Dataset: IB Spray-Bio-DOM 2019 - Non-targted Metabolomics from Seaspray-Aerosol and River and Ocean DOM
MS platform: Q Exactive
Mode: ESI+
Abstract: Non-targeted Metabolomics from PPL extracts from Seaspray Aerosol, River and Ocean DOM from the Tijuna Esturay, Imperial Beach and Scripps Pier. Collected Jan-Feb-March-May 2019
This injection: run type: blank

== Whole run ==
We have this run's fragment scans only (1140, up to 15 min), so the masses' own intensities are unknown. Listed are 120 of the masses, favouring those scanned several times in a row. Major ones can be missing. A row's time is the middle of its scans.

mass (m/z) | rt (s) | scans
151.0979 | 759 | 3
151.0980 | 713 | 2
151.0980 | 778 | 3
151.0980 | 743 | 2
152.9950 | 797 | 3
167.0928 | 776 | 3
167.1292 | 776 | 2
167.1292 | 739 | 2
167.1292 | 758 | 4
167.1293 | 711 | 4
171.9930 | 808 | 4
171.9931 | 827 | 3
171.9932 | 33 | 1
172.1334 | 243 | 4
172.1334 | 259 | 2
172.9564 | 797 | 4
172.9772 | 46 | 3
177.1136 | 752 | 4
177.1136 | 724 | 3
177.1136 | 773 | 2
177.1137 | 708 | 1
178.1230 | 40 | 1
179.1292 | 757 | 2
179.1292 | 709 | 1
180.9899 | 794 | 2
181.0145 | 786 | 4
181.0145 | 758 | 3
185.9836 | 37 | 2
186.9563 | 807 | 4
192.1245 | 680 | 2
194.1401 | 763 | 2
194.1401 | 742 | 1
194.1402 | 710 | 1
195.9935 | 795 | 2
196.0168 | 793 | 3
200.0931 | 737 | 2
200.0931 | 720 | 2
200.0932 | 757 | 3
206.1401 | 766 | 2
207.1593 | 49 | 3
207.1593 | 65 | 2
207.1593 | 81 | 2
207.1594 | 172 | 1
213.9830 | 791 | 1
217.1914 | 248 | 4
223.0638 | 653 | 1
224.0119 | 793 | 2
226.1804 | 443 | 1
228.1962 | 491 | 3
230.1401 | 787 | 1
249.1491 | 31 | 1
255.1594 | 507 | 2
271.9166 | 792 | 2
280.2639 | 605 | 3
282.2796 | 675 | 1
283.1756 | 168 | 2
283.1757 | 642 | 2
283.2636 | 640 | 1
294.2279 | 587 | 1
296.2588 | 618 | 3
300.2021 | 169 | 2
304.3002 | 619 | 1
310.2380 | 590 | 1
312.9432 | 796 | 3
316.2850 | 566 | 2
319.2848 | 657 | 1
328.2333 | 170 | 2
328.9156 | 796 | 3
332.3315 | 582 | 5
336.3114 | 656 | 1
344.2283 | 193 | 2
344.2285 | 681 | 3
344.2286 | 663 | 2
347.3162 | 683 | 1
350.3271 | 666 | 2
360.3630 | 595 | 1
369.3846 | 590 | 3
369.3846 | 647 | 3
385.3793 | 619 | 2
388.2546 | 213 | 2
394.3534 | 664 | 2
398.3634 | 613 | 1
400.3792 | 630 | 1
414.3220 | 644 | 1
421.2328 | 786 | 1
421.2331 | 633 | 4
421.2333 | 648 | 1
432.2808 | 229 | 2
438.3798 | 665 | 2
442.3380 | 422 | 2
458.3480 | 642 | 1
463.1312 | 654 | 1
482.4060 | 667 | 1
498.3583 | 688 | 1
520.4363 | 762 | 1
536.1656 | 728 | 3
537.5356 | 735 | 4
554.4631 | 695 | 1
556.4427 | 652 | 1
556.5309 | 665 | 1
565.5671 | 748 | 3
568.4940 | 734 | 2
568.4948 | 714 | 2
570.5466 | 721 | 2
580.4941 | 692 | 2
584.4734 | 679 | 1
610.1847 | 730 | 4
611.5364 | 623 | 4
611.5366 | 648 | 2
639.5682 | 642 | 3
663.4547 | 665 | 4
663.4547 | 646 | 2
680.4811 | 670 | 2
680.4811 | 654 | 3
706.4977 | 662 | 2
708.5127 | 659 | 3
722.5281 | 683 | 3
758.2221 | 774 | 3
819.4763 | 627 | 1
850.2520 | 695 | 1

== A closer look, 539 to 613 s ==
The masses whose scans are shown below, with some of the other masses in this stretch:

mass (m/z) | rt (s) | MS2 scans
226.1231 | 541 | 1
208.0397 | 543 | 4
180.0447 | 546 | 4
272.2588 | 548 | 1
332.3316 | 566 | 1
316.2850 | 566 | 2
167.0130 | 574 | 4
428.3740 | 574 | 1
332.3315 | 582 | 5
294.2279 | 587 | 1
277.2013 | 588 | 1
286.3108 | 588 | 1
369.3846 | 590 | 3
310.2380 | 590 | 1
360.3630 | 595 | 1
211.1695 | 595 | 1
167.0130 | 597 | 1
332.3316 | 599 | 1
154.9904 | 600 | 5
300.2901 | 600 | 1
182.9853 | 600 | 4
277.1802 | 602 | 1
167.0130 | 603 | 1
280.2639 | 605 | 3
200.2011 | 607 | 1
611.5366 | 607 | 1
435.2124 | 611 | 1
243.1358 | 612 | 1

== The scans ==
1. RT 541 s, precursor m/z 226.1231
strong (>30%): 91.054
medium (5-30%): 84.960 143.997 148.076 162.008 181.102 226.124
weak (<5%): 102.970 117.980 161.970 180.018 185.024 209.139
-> Best ion formula, uncertain: C15H16NO+. (p = 0.82).
Peak assignments:
- 226.124: C15H16NO+ precursor
- 181.102: C14H13+
- 148.076: C9H10NO+
- 91.054: C7H7+

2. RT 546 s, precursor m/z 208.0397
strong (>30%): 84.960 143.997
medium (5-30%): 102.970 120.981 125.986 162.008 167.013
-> Likely calcium adduct ion: CaC7H10N3O2+. (p = 0.80)

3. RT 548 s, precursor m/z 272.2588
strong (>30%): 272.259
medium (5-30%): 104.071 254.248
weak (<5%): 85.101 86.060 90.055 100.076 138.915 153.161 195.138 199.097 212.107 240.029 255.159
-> Likely formula C16H33NO2 ([M+H]+, ion C16H34NO2+). This scan alone may not settle the call. (p = 0.71).
Peak assignments:
- 272.259: C16H34NO2+ precursor
- 254.248: C16H32NO+
- 104.071: C4H10NO2+
- 100.076: C5H10NO+
- 86.060: C4H8NO+
- 85.101: C6H13+

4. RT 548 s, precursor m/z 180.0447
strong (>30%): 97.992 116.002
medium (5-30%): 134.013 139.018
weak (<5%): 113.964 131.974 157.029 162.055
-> Likely calcium adduct ion: CaC6H10N3O+. (p = 0.79)

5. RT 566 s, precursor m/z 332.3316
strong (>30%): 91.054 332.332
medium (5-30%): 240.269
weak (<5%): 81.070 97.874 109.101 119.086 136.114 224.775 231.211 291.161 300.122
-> Ion formula C23H42N+; adduct and structure open. (p = 1.00).
Peak assignments:
- 332.332: C23H42N+ precursor
- 240.269: C16H34N+
- 119.086: C9H11+
- 91.054: C7H7+

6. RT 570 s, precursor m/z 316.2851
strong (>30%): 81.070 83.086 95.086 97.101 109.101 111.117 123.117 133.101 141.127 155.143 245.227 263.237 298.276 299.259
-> Ion formula C18H38NO3+; adduct and structure open. (p = 1.00).
Peak assignments:
- 299.259: C18H35O3+
- 263.237: C18H31O+
- 245.227: C18H29+
- 155.143: C10H19O+
- 141.127: C9H17O+
- 133.101: C10H13+
- 123.117: C9H15+
- 111.117: C8H15+
- 109.101: C8H13+
- 97.101: C7H13+
- 95.086: C7H11+
- 83.086: C6H11+
- 81.070: C6H9+

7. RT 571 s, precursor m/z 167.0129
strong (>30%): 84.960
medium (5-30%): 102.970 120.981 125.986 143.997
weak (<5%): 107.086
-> Reads as inorganic or metal-containing ion. (p = 0.80)

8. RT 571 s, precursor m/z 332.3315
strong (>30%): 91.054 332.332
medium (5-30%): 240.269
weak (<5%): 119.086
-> [M]+ of C23H42N: Benzyl-dimethyl-tetradecylammonium, CCCCCCCCCCCCCC[N+](C)(C)Cc1ccccc1, or an isomer much like it. (p = 0.98).
Peak assignments:
- 332.332: C23H42N+ precursor
- 240.269: C16H34N+
- 91.054: C7H7+

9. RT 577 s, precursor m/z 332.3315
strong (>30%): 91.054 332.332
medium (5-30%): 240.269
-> [M]+ of C23H42N: Benzyl-dimethyl-tetradecylammonium, CCCCCCCCCCCCCC[N+](C)(C)Cc1ccccc1, or an isomer much like it. (p = 0.99).
Peak assignments:
- 332.332: C23H42N+ precursor
- 240.269: C16H34N+
- 91.054: C7H7+

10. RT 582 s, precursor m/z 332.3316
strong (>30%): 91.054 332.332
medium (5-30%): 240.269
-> [M]+ of C23H42N: Benzyl-dimethyl-tetradecylammonium, CCCCCCCCCCCCCC[N+](C)(C)Cc1ccccc1, or an isomer much like it. (p = 0.97).
Peak assignments:
- 332.332: C23H42N+ precursor
- 240.269: C16H34N+
- 91.054: C7H7+

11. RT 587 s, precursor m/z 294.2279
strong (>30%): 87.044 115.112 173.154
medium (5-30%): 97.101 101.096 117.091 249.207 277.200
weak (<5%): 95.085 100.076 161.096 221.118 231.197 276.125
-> Likely formula C14H28O5 ([M+NH4]+, ion C14H32NO5+). (p = 0.98).
Possible structures for C14H28O5 [M+NH4]+ (probability):
- 2-[2-(2-butoxypropoxy)propoxy]propyl formate, CCCCOC(C)COC(C)COC(C)COC=O, p=0.09
- CCCCOCC(C)OCC(C)OCC(C)OC=O (in silico), p=0.07
- CCCCOCCCOCCCOCCCOC=O (in silico), p=0.03
- 2-[2-(2-butan-2-yloxypropoxy)propoxy]propyl formate, CCC(C)OC(C)COC(C)COC(C)COC=O, p=0.03
- something else, p=0.78
Peak assignments:
- 277.200: C14H29O5+
- 249.207: C13H29O4+
- 173.154: C10H21O2+
- 117.091: C6H13O2+
- 115.112: C7H15O+
- 101.096: C6H13O+
- 97.101: C7H13+
- 87.044: C4H7O2+

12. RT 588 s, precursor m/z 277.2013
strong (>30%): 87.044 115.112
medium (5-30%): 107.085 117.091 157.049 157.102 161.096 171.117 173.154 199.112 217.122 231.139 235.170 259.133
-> Elutes with scan 11, and together they fit one molecule, C14H28O5, as [M+NH4]+ there and [M+H]+ here. The ion is then C14H29O5+.
Peak assignments:
- 173.154: C10H21O2+
- 161.096: C11H13O+
- 117.091: C6H13O2+
- 115.112: C7H15O+
- 107.085: C8H11+
- 87.044: C4H7O2+

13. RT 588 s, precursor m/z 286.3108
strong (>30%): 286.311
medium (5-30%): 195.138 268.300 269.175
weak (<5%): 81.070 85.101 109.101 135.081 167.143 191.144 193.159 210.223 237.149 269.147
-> Best ion formula, uncertain: C18H40NO+.

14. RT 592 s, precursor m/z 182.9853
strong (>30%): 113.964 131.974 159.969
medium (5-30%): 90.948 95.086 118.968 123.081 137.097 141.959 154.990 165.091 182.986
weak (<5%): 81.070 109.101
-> Reads as inorganic or metal-containing ion. This scan alone may not settle the call. (p = 0.78)

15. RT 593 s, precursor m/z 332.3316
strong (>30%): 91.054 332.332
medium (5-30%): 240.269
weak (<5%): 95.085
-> Ion formula C23H42N+; adduct and structure open. (p = 1.00).
Peak assignments:
- 332.332: C23H42N+ precursor
- 240.269: C16H34N+
- 91.054: C7H7+

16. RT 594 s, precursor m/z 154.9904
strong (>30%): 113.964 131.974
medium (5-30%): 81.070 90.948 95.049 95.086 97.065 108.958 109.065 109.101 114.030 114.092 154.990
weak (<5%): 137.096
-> Likely iron adduct ion: FeC4H7N2O+. (p = 0.92)

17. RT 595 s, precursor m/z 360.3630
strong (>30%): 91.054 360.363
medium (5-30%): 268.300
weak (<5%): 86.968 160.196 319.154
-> [M]+ of C25H46N; probably Cetalkonium, CCCCCCCCCCCCCCCC[N+](C)(C)Cc1ccccc1 or a near isomer. (p = 0.71).
Peak assignments:
- 360.363: C25H46N+ precursor
- 268.300: C18H38N+
- 91.054: C7H7+

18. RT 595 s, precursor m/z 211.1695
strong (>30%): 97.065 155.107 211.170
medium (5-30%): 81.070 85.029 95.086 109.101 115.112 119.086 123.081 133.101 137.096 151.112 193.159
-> Ion formula C13H23O2+; adduct and structure open. (p = 1.00).
Peak assignments:
- 211.170: C13H23O2+ precursor
- 193.159: C13H21O+
- 155.107: C9H15O2+
- 151.112: C10H15O+
- 137.096: C9H13O+
- 133.101: C10H13+
- 123.081: C8H11O+
- 115.112: C7H15O+
- 109.101: C8H13+
- 97.065: C6H9O+
- 95.086: C7H11+
- 85.029: C4H5O2+
- 81.070: C6H9+

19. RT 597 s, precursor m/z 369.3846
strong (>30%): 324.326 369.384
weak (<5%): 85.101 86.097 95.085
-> [M+H]+ of C23H48N2O; probably Stearamidopropyl dimethylamine, CCCCCCCCCCCCCCCCCC(=O)NCCCN(C)C or a near isomer. (p = 0.81). Class: Fatty Acyls.
Peak assignments:
- 369.384: C23H49N2O+ precursor
- 324.326: C21H42NO+

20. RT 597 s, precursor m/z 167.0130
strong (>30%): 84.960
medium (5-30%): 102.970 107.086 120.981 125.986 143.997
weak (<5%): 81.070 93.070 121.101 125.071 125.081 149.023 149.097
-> Reads as inorganic or metal-containing ion. (p = 0.80)

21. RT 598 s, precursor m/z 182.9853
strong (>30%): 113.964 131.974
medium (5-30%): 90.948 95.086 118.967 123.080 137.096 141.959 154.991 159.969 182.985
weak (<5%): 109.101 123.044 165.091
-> Reads as inorganic or metal-containing ion. This scan alone may not settle the call. (p = 0.78)

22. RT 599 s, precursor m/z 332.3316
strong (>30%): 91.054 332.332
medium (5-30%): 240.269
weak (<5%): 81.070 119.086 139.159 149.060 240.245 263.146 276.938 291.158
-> [M]+ of C23H42N: Benzyl-dimethyl-tetradecylammonium, CCCCCCCCCCCCCC[N+](C)(C)Cc1ccccc1, or an isomer much like it. (p = 0.97).
Peak assignments:
- 332.332: C23H42N+ precursor
- 240.269: C16H34N+
- 119.086: C9H11+
- 91.054: C7H7+

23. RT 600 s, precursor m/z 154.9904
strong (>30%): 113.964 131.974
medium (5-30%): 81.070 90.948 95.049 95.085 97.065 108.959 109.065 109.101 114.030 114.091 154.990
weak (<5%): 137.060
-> Likely iron adduct ion: FeC4H7N2O+. (p = 0.92)

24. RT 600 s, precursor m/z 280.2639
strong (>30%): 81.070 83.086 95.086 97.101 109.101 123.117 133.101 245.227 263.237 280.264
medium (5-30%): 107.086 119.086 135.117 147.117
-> Ion formula C18H34NO+; adduct and structure open. (p = 0.99).
Peak assignments:
- 280.264: C18H34NO+ precursor
- 263.237: C18H31O+
- 245.227: C18H29+
- 147.117: C11H15+
- 135.117: C10H15+
- 133.101: C10H13+
- 123.117: C9H15+
- 119.086: C9H11+
- 109.101: C8H13+
- 107.086: C8H11+
- 97.101: C7H13+
- 95.086: C7H11+
- 83.086: C6H11+
- 81.070: C6H9+

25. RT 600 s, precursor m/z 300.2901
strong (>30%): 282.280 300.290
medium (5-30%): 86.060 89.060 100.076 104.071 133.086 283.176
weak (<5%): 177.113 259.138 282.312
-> A weak lead: SPB 18:1;O2, C18H37NO2, [M+H]+. (p = 0.56).
Peak assignments:
- 300.290: C18H38NO2+ precursor
- 282.280: C18H36NO+
- 104.071: C4H10NO2+
- 100.076: C5H10NO+
- 86.060: C4H8NO+

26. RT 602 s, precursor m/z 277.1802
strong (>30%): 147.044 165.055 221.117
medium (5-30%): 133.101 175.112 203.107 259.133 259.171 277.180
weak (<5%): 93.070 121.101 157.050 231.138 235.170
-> Ion formula C17H25O3+; adduct and structure open. (p = 1.00).
Peak assignments:
- 277.180: C17H25O3+ precursor
- 235.170: C15H23O2+
- 231.138: C15H19O2+
- 221.117: C13H17O3+
- 203.107: C13H15O2+
- 175.112: C12H15O+
- 165.055: C9H9O3+
- 147.044: C9H7O2+
- 133.101: C10H13+
- 121.101: C9H13+
- 93.070: C7H9+

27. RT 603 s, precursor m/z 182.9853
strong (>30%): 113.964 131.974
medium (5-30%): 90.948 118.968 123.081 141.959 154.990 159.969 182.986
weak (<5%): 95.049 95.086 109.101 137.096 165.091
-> Reads as inorganic or metal-containing ion. This scan alone may not settle the call. (p = 0.78)

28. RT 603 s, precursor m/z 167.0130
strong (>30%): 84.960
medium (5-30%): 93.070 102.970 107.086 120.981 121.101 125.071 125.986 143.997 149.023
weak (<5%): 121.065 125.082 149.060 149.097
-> Reads as inorganic or metal-containing ion. This scan alone may not settle the call. (p = 0.78)

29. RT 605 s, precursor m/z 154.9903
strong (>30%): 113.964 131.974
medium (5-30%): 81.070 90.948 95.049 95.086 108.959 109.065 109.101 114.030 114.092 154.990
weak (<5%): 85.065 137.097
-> Likely iron adduct ion: FeC4H7N2O+. (p = 0.92)

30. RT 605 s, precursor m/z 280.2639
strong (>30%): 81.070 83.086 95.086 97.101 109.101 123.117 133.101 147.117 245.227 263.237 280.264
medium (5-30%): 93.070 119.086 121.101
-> Ion formula C18H34NO+; adduct and structure open. (p = 0.99). Class: Fatty Acyls.
Peak assignments:
- 280.264: C18H34NO+ precursor
- 263.237: C18H31O+
- 245.227: C18H29+
- 147.117: C11H15+
- 133.101: C10H13+
- 123.117: C9H15+
- 121.101: C9H13+
- 119.086: C9H11+
- 109.101: C8H13+
- 97.101: C7H13+
- 95.086: C7H11+
- 93.070: C7H9+
- 83.086: C6H11+
- 81.070: C6H9+

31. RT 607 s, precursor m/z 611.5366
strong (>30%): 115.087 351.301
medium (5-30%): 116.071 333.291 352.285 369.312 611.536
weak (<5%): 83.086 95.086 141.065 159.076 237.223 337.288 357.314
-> Likely formula C36H70N2O5 ([M+H]+, ion C36H71N2O5+). (p = 0.97).
Possible structures for C36H70N2O5 [M+H]+ (probability):
- CCCCCCCCCCCCCC(CC(=O)NC(CCCN)C(=O)O)OC(=O)CCCCCCCCCCCC(C)C (in silico), p=0.08
- CCCCCCCCCCCCCCC(=O)OC(CCCCCCCCCCCCC)CC(=O)NC(CCCN)C(=O)O (in silico), p=0.03
- CC(C)CCCCCCCCCCCC(=O)OC(CCCCCCCCCCC(C)C)CC(=O)NC(CCCN)C(=O)O (in silico), p=0.03
- something else, p=0.86
Peak assignments:
- 611.536: C36H71N2O5+ precursor
- 369.312: C21H41N2O3+
- 352.285: C21H38NO3+
- 351.301: C21H39N2O2+
- 333.291: C21H37N2O+
- 116.071: C5H10NO2+
- 115.087: C5H11N2O+

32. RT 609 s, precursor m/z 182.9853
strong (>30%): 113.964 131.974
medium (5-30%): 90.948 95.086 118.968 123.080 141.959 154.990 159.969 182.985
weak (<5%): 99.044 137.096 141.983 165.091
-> Reads as inorganic or metal-containing ion. This scan alone may not settle the call. (p = 0.78)

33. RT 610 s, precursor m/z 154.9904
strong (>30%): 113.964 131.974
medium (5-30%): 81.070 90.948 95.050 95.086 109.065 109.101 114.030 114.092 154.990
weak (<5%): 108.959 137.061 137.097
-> Likely iron adduct ion: FeC4H7N2O+. (p = 0.92)

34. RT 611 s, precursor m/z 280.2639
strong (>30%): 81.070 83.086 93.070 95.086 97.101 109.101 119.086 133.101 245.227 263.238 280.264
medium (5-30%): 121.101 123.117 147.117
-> Ion formula C18H34NO+; adduct and structure open. (p = 0.99).
Peak assignments:
- 280.264: C18H34NO+ precursor
- 263.238: C18H31O+
- 245.227: C18H29+
- 147.117: C11H15+
- 133.101: C10H13+
- 123.117: C9H15+
- 121.101: C9H13+
- 119.086: C9H11+
- 109.101: C8H13+
- 97.101: C7H13+
- 95.086: C7H11+
- 93.070: C7H9+
- 83.086: C6H11+
- 81.070: C6H9+

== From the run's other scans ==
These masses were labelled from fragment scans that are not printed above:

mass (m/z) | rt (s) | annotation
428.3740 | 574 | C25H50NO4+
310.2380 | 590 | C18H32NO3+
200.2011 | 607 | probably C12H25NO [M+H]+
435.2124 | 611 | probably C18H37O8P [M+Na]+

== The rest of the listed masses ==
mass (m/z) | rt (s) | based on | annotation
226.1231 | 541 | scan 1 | tentatively C15H16NO+
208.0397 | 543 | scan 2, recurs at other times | probably a calcium adduct ion (perhaps background, or a peak's tail)
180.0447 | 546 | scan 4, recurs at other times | probably a calcium adduct ion (perhaps background, or a peak's tail)
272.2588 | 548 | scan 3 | probably C16H33NO2 [M+H]+
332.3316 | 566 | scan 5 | C23H42N+
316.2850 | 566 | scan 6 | C18H38NO3+
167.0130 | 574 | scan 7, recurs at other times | probably an inorganic or metal-containing ion (perhaps background, or a peak's tail)
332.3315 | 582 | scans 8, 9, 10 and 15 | Benzyl-dimethyl-tetradecylammonium or an isomer, C23H42N [M]+, usually a lab contaminant
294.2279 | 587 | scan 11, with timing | probably [M+NH4]+ of the molecule that gives 277.2013 (C14H28O5)
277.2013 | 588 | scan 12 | probably C14H28O5 [M+H]+
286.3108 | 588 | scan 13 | tentatively C18H40NO+
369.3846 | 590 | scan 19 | likely Stearamidopropyl dimethylamine or an isomer, C23H48N2O [M+H]+, usually a lab contaminant
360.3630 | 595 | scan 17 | likely Cetalkonium or an isomer, C25H46N [M]+, usually a lab contaminant
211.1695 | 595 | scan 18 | C13H23O2+
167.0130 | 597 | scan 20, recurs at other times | probably an inorganic or metal-containing ion (perhaps background, or a peak's tail)
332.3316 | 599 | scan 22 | Benzyl-dimethyl-tetradecylammonium or an isomer, C23H42N [M]+, usually a lab contaminant
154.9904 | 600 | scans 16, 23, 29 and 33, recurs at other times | probably an iron adduct ion (perhaps background, or a peak's tail)
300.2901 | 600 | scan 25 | tentatively SPB 18:1;O2, C18H37NO2 [M+H]+
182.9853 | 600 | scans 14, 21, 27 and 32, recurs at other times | probably an inorganic or metal-containing ion (perhaps background, or a peak's tail)
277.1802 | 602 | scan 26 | C17H25O3+
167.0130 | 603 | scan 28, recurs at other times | probably an inorganic or metal-containing ion (perhaps background, or a peak's tail)
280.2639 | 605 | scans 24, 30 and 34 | C18H34NO+
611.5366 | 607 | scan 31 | probably C36H70N2O5 [M+H]+
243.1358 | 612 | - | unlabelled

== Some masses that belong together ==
- At 588 s, 2 masses probably come from one molecule, C14H28O5: 277.2013 [M+H]+ and 294.2279 [M+NH4]+.